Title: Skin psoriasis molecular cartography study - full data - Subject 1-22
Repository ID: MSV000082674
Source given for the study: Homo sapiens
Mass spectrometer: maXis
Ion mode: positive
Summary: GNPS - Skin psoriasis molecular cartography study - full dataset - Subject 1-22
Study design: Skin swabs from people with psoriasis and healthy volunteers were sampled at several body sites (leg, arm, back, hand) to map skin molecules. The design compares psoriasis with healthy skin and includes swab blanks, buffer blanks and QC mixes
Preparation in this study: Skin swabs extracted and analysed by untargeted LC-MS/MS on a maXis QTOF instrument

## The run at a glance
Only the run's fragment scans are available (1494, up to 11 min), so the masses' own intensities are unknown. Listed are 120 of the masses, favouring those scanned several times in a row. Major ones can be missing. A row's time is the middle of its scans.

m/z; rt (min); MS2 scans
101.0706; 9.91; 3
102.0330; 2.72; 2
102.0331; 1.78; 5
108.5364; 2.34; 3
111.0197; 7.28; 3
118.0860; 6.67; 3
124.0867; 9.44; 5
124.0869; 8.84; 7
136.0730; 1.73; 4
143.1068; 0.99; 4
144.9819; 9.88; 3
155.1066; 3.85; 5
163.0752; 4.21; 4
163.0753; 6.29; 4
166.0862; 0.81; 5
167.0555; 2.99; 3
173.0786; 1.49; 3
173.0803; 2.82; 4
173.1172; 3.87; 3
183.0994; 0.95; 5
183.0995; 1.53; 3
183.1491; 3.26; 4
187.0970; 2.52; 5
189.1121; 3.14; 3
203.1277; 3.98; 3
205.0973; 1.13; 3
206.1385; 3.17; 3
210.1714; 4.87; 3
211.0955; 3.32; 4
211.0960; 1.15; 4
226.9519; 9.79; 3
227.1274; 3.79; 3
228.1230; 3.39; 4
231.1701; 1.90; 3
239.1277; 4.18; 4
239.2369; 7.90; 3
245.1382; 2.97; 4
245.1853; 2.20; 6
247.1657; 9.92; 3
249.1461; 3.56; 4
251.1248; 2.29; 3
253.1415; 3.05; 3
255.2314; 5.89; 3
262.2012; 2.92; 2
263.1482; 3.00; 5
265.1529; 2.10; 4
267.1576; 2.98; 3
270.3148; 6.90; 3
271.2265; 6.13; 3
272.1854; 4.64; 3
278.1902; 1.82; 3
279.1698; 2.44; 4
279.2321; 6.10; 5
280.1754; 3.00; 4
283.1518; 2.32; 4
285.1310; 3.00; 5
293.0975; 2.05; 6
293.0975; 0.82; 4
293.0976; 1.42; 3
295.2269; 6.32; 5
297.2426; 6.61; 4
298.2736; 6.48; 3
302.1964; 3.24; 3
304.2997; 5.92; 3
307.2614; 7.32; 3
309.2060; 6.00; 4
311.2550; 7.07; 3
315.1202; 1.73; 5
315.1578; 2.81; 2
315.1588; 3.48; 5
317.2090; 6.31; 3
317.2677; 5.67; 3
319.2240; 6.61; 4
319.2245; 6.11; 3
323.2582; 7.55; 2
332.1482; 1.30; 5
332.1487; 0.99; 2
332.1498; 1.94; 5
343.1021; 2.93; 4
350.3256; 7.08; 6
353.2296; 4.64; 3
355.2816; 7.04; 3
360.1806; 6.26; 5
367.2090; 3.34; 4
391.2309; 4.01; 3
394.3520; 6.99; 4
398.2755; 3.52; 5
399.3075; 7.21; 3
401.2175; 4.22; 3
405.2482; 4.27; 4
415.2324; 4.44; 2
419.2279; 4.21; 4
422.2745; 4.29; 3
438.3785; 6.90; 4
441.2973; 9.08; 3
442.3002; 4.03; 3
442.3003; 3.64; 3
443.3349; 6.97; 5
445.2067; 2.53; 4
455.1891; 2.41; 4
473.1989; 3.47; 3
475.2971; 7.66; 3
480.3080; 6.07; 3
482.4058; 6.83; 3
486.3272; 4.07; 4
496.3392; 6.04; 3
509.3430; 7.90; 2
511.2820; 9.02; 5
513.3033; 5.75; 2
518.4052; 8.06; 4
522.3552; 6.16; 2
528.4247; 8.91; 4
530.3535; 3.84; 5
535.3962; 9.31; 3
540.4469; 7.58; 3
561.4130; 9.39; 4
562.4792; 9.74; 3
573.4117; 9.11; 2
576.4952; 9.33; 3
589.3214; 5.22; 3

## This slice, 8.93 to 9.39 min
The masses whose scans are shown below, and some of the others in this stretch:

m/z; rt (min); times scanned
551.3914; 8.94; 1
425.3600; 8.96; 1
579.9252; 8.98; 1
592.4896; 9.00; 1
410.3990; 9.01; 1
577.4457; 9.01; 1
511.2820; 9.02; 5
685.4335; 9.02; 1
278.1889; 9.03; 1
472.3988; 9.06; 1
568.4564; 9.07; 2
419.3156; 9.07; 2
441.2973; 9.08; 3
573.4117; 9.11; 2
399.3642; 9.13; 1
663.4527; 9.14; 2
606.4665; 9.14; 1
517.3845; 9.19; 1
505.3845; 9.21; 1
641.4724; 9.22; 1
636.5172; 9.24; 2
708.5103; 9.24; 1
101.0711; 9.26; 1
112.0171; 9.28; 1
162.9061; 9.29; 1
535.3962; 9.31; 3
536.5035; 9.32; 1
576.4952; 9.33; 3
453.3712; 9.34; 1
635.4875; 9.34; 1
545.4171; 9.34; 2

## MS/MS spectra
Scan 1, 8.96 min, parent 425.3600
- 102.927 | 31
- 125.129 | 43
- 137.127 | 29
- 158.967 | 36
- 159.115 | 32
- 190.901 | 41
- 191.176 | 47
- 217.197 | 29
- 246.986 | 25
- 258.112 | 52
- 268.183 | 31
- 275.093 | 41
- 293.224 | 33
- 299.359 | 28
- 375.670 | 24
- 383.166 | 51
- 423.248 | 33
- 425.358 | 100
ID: Ion formula C24H50NaO4+; adduct and structure open. This ion alone may not settle the call. Much of the strong signal is not assigned to this ion.

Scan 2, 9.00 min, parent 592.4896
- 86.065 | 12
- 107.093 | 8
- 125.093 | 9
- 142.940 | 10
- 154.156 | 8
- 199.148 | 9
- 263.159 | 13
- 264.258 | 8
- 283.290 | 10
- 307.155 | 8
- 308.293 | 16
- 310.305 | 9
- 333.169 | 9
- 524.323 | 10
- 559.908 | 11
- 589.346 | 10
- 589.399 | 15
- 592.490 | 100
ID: Ion formula C34H67NNaO5+; adduct and structure open. This ion alone may not settle the call.

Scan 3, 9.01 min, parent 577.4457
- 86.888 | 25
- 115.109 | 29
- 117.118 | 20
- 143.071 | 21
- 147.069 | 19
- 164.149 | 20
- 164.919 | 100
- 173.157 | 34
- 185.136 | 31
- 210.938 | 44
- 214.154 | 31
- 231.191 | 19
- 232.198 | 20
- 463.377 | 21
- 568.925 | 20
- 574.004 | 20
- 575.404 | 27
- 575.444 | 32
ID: Tentative composition C35H61O6+. Much of the strong signal is not assigned to this ion.

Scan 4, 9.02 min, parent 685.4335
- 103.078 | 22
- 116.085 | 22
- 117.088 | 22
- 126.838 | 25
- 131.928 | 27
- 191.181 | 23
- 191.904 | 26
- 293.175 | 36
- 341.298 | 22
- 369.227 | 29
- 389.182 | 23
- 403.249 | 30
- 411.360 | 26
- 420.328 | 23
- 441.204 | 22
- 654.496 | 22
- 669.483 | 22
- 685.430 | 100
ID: Tentative composition C42H63NaO4P+. This ion alone may not settle the call.

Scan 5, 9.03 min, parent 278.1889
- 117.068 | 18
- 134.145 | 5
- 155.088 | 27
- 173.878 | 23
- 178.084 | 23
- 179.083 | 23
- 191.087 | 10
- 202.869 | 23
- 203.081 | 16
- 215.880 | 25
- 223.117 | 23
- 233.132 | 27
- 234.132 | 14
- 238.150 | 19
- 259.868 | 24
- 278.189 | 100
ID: Tentative composition C20H24N+. A better scan would help confirm this. Much of the strong signal is not assigned to this ion.

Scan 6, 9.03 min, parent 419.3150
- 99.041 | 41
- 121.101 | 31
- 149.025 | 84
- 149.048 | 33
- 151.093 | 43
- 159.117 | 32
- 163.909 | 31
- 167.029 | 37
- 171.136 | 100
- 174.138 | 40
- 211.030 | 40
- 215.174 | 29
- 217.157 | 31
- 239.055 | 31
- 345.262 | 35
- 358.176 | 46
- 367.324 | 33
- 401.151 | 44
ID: Tentative composition C26H43O4+. Much of the strong signal is not assigned to this ion.

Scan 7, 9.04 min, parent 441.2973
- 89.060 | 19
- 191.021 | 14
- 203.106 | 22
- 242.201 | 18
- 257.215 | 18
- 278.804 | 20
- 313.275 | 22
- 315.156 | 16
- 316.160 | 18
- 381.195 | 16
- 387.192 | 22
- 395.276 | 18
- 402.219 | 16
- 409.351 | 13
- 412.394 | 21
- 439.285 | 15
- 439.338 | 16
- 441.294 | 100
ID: Tentative composition C26H42NaO4+.

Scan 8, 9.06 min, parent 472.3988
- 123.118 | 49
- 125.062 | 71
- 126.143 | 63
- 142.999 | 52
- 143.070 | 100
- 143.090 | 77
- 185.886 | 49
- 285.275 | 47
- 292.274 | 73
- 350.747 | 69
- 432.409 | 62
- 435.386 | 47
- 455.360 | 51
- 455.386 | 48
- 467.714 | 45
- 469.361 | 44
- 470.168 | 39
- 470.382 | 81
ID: Tentative composition C27H54NO5+. Much of the strong signal is not assigned to this ion.

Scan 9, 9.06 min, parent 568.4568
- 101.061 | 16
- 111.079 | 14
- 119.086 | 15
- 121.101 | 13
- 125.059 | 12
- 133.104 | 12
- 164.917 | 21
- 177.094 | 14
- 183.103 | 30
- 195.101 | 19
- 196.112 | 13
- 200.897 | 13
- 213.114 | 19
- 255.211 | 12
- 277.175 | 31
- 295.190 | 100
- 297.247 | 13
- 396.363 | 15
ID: By mass alone: 121.101 C9H13+, 119.086 C9H11+, 101.061 C5H9O2+. No confident formula. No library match.

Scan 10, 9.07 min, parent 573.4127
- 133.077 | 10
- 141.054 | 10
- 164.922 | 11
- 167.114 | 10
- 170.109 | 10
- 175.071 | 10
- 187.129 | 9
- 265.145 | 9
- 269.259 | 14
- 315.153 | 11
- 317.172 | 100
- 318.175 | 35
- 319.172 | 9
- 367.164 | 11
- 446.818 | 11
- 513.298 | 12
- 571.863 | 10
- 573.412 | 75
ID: Tentative composition C33H58NaO6+. A better scan would help confirm this.

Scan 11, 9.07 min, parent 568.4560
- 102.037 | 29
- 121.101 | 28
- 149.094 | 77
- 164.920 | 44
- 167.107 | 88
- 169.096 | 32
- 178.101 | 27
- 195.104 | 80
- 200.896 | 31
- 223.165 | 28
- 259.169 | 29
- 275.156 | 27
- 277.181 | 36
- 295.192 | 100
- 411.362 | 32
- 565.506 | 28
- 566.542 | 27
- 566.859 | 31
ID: By mass alone: 121.101 C9H13+. No confident formula. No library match.

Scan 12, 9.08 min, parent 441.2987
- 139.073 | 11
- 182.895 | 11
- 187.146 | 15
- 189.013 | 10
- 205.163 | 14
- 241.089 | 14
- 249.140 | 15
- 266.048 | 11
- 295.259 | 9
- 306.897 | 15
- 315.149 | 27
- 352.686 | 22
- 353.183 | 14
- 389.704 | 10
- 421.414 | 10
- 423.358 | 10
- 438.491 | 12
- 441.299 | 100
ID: Tentative composition C26H42NaO4+. This ion alone may not settle the call.

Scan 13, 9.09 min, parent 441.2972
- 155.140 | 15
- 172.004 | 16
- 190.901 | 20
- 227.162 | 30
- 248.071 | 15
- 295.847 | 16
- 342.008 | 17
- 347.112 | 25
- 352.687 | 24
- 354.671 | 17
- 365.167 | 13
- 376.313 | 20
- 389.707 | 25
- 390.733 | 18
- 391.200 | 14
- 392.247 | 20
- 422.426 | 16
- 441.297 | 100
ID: Tentative composition C26H42NaO4+. This ion alone may not settle the call. Much of the strong signal is not assigned to this ion.

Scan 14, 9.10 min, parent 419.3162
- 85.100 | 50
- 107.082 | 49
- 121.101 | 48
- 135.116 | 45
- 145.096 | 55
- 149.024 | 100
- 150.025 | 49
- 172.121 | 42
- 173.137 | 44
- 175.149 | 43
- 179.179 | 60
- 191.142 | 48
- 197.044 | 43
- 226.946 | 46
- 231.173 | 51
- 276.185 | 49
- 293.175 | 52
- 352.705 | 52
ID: Tentative composition C26H43O4+. Much of the strong signal is not assigned to this ion.

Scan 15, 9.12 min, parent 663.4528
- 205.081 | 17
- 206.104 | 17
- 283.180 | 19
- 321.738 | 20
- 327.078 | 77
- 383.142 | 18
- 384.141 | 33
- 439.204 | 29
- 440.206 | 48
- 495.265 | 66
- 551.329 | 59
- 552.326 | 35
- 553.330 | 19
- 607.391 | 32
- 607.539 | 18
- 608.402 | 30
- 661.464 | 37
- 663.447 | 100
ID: Losses from the precursor: C4H8 to 607.391. No confident formula. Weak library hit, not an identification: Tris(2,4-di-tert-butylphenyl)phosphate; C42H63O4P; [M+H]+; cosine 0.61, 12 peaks.

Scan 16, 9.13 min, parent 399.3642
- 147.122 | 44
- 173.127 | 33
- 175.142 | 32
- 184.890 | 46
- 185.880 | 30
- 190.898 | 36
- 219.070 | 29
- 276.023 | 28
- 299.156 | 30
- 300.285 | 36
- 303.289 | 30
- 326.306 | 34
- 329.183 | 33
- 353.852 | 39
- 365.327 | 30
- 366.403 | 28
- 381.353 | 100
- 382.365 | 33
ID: Losses from the precursor: H2O to 381.353. No confident formula. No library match.

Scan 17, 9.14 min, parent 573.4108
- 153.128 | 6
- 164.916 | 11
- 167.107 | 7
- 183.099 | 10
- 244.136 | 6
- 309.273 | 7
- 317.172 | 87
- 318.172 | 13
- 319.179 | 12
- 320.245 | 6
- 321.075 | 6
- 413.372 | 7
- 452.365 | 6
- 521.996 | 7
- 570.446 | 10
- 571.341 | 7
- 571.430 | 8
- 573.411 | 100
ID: C33H58NaO6+; most likely C33H58O6 as [M+Na]+. No structure assigned. A better scan would help confirm this. Confidence 0.84.
Assigned peaks:
  153.128: C10H17O+
  167.107: C10H15O2+
  183.099: C8H16NaO3+
  317.172: C17H26NaO4+
  413.372: C27H50NaO+ (C6H8O5 lost)
  573.411: C33H58NaO6+ precursor

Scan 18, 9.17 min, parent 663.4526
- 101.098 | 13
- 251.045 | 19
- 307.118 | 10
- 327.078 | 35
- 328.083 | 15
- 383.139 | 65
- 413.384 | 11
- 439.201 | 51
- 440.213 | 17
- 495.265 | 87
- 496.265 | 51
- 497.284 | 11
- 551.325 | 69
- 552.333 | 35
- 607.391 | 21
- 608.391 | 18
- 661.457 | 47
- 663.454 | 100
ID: [M+H]+ of C42H63O4P; best candidate, uncertain: Tris(2,4-di-tert-butylphenyl)phosphate, CC(C)(C)c1ccc(OP(=O)(Oc2ccc(C(C)(C)C)cc2C(C)(C)C)Oc2ccc(C(C)(C)C)cc2C(C)(C)C)c(C(C)(C)C)c1. Confidence 0.54. Class: Organic phosphoric acids and derivatives.
Assigned peaks:
  251.045: C12H12O4P+
  383.139: C22H24O4P+
  439.201: C26H32O4P+
  440.213: C26H33O4P+•
  495.265: C30H40O4P+ (C12H24 lost)
  497.284: C30H42O4P+ (C12H22 lost)
  551.325: C34H48O4P+ (C8H16 lost)
  552.333: C34H49O4P+•
  607.391: C38H56O4P+ (C4H8 lost)
  663.454: C42H64O4P+ precursor
Possible structures for C42H63O4P [M+H]+ (probability):
  Tris(2,4-di-tert-butylphenyl)phosphate, CC(C)(C)c1ccc(OP(=O)(Oc2ccc(C(C)(C)C)cc2C(C)(C)C)Oc2ccc(C(C)(C)C)cc2C(C)(C)C)c(C(C)(C)C)c1 (0.54)
  tris(2,6-ditert-butylphenyl) phosphate, CC(C)(C)c1cccc(C(C)(C)C)c1OP(=O)(Oc1c(C(C)(C)C)cccc1C(C)(C)C)Oc1c(C(C)(C)C)cccc1C(C)(C)C (0.06)
  tris(2,5-ditert-butylphenyl) phosphate, CC(C)(C)c1ccc(C(C)(C)C)c(OP(=O)(Oc2cc(C(C)(C)C)ccc2C(C)(C)C)Oc2cc(C(C)(C)C)ccc2C(C)(C)C)c1 (0.03)
  not listed (0.37)

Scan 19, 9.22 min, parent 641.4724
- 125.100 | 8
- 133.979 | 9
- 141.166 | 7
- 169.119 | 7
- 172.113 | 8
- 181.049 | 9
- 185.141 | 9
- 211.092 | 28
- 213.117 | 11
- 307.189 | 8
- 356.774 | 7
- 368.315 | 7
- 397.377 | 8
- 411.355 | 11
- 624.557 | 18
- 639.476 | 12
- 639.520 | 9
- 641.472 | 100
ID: By mass alone: 172.113 C12H14N+. No confident formula. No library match.

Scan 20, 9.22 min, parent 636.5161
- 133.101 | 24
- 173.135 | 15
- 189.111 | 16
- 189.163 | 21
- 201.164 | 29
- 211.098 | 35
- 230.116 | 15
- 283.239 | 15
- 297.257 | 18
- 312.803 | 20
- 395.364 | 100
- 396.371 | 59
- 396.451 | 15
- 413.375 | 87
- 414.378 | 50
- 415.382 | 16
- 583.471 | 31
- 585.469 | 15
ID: Tentative composition C38H70NO6+. A better scan would help confirm this.

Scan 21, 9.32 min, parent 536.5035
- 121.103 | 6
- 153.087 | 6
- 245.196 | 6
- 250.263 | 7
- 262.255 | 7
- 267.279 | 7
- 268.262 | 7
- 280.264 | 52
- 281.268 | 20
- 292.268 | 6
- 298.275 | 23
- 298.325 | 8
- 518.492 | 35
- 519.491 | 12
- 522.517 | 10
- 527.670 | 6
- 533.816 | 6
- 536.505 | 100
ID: C34H66NO3+; most likely C34H65NO3 as [M+H]+. No structure assigned. Confidence 0.78.
Assigned peaks:
  262.255: C18H32N+
  268.262: C17H34NO+
  280.264: C18H34NO+
  298.275: C18H36NO2+
  518.492: C34H64NO2+ (H2O lost)
  536.505: C34H66NO3+ precursor

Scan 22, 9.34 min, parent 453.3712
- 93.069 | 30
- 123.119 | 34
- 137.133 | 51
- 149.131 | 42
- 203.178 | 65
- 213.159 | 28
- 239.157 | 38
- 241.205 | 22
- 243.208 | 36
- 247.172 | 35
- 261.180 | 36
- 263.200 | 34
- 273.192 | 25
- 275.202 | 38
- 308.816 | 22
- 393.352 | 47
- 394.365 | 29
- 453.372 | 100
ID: Tentative composition C31H49O2+. Much of the strong signal is not assigned to this ion.

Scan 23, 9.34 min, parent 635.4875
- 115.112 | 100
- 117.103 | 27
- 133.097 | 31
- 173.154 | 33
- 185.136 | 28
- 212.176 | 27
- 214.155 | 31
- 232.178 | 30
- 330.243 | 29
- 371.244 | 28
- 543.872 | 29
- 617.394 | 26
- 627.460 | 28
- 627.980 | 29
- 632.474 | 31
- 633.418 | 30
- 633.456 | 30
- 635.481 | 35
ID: By mass alone: 117.103 C5H13N2O+, 115.112 C7H15O+. No confident formula. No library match.

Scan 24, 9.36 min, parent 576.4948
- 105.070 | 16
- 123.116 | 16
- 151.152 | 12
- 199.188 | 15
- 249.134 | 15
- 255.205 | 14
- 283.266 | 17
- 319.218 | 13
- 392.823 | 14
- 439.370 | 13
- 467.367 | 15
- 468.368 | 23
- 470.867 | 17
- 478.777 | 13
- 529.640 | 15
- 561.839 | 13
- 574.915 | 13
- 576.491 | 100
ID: Tentative composition C34H67NNaO4+. This ion alone may not settle the call. Much of the strong signal is not assigned to this ion.

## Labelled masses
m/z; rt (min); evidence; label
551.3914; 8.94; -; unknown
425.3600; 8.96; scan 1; probably C24H50NaO4+ (the spectrum may be mixed)
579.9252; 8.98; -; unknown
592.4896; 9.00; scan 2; probably C34H67NNaO5+
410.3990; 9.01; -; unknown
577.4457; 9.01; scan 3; tentatively C35H61O6+ (the spectrum may be mixed)
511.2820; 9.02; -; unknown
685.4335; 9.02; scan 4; tentatively C42H63NaO4P+
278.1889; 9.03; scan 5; tentatively C20H24N+ (the spectrum may be mixed)
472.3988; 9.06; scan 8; tentatively C27H54NO5+ (the spectrum may be mixed)
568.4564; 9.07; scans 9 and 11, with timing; probably [M+NH4]+ of the molecule that gives 573.4117 (C33H58O6)
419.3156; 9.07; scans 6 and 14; tentatively C26H43O4+ (the spectrum may be mixed)
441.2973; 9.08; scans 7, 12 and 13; tentatively C26H42NaO4+
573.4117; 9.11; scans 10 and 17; probably C33H58O6 [M+Na]+
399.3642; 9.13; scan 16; unknown
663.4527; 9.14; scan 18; tentatively Tris(2,4-di-tert-butylphenyl)phosphate, C42H63O4P [M+H]+, usually a lab contaminant
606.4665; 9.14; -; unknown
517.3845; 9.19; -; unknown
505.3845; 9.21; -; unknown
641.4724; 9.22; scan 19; unknown
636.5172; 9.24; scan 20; tentatively C38H70NO6+
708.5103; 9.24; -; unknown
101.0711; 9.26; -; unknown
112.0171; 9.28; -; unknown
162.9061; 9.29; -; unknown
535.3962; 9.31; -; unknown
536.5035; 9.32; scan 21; probably C34H65NO3 [M+H]+
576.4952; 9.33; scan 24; tentatively C34H67NNaO4+ (the spectrum may be mixed)
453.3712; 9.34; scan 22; tentatively C31H49O2+ (the spectrum may be mixed)
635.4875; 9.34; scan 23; unknown
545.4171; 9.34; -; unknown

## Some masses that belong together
- At 9.11 min, 2 masses probably come from one molecule, C33H58O6: 573.4117 [M+Na]+ and 568.4564 [M+NH4]+.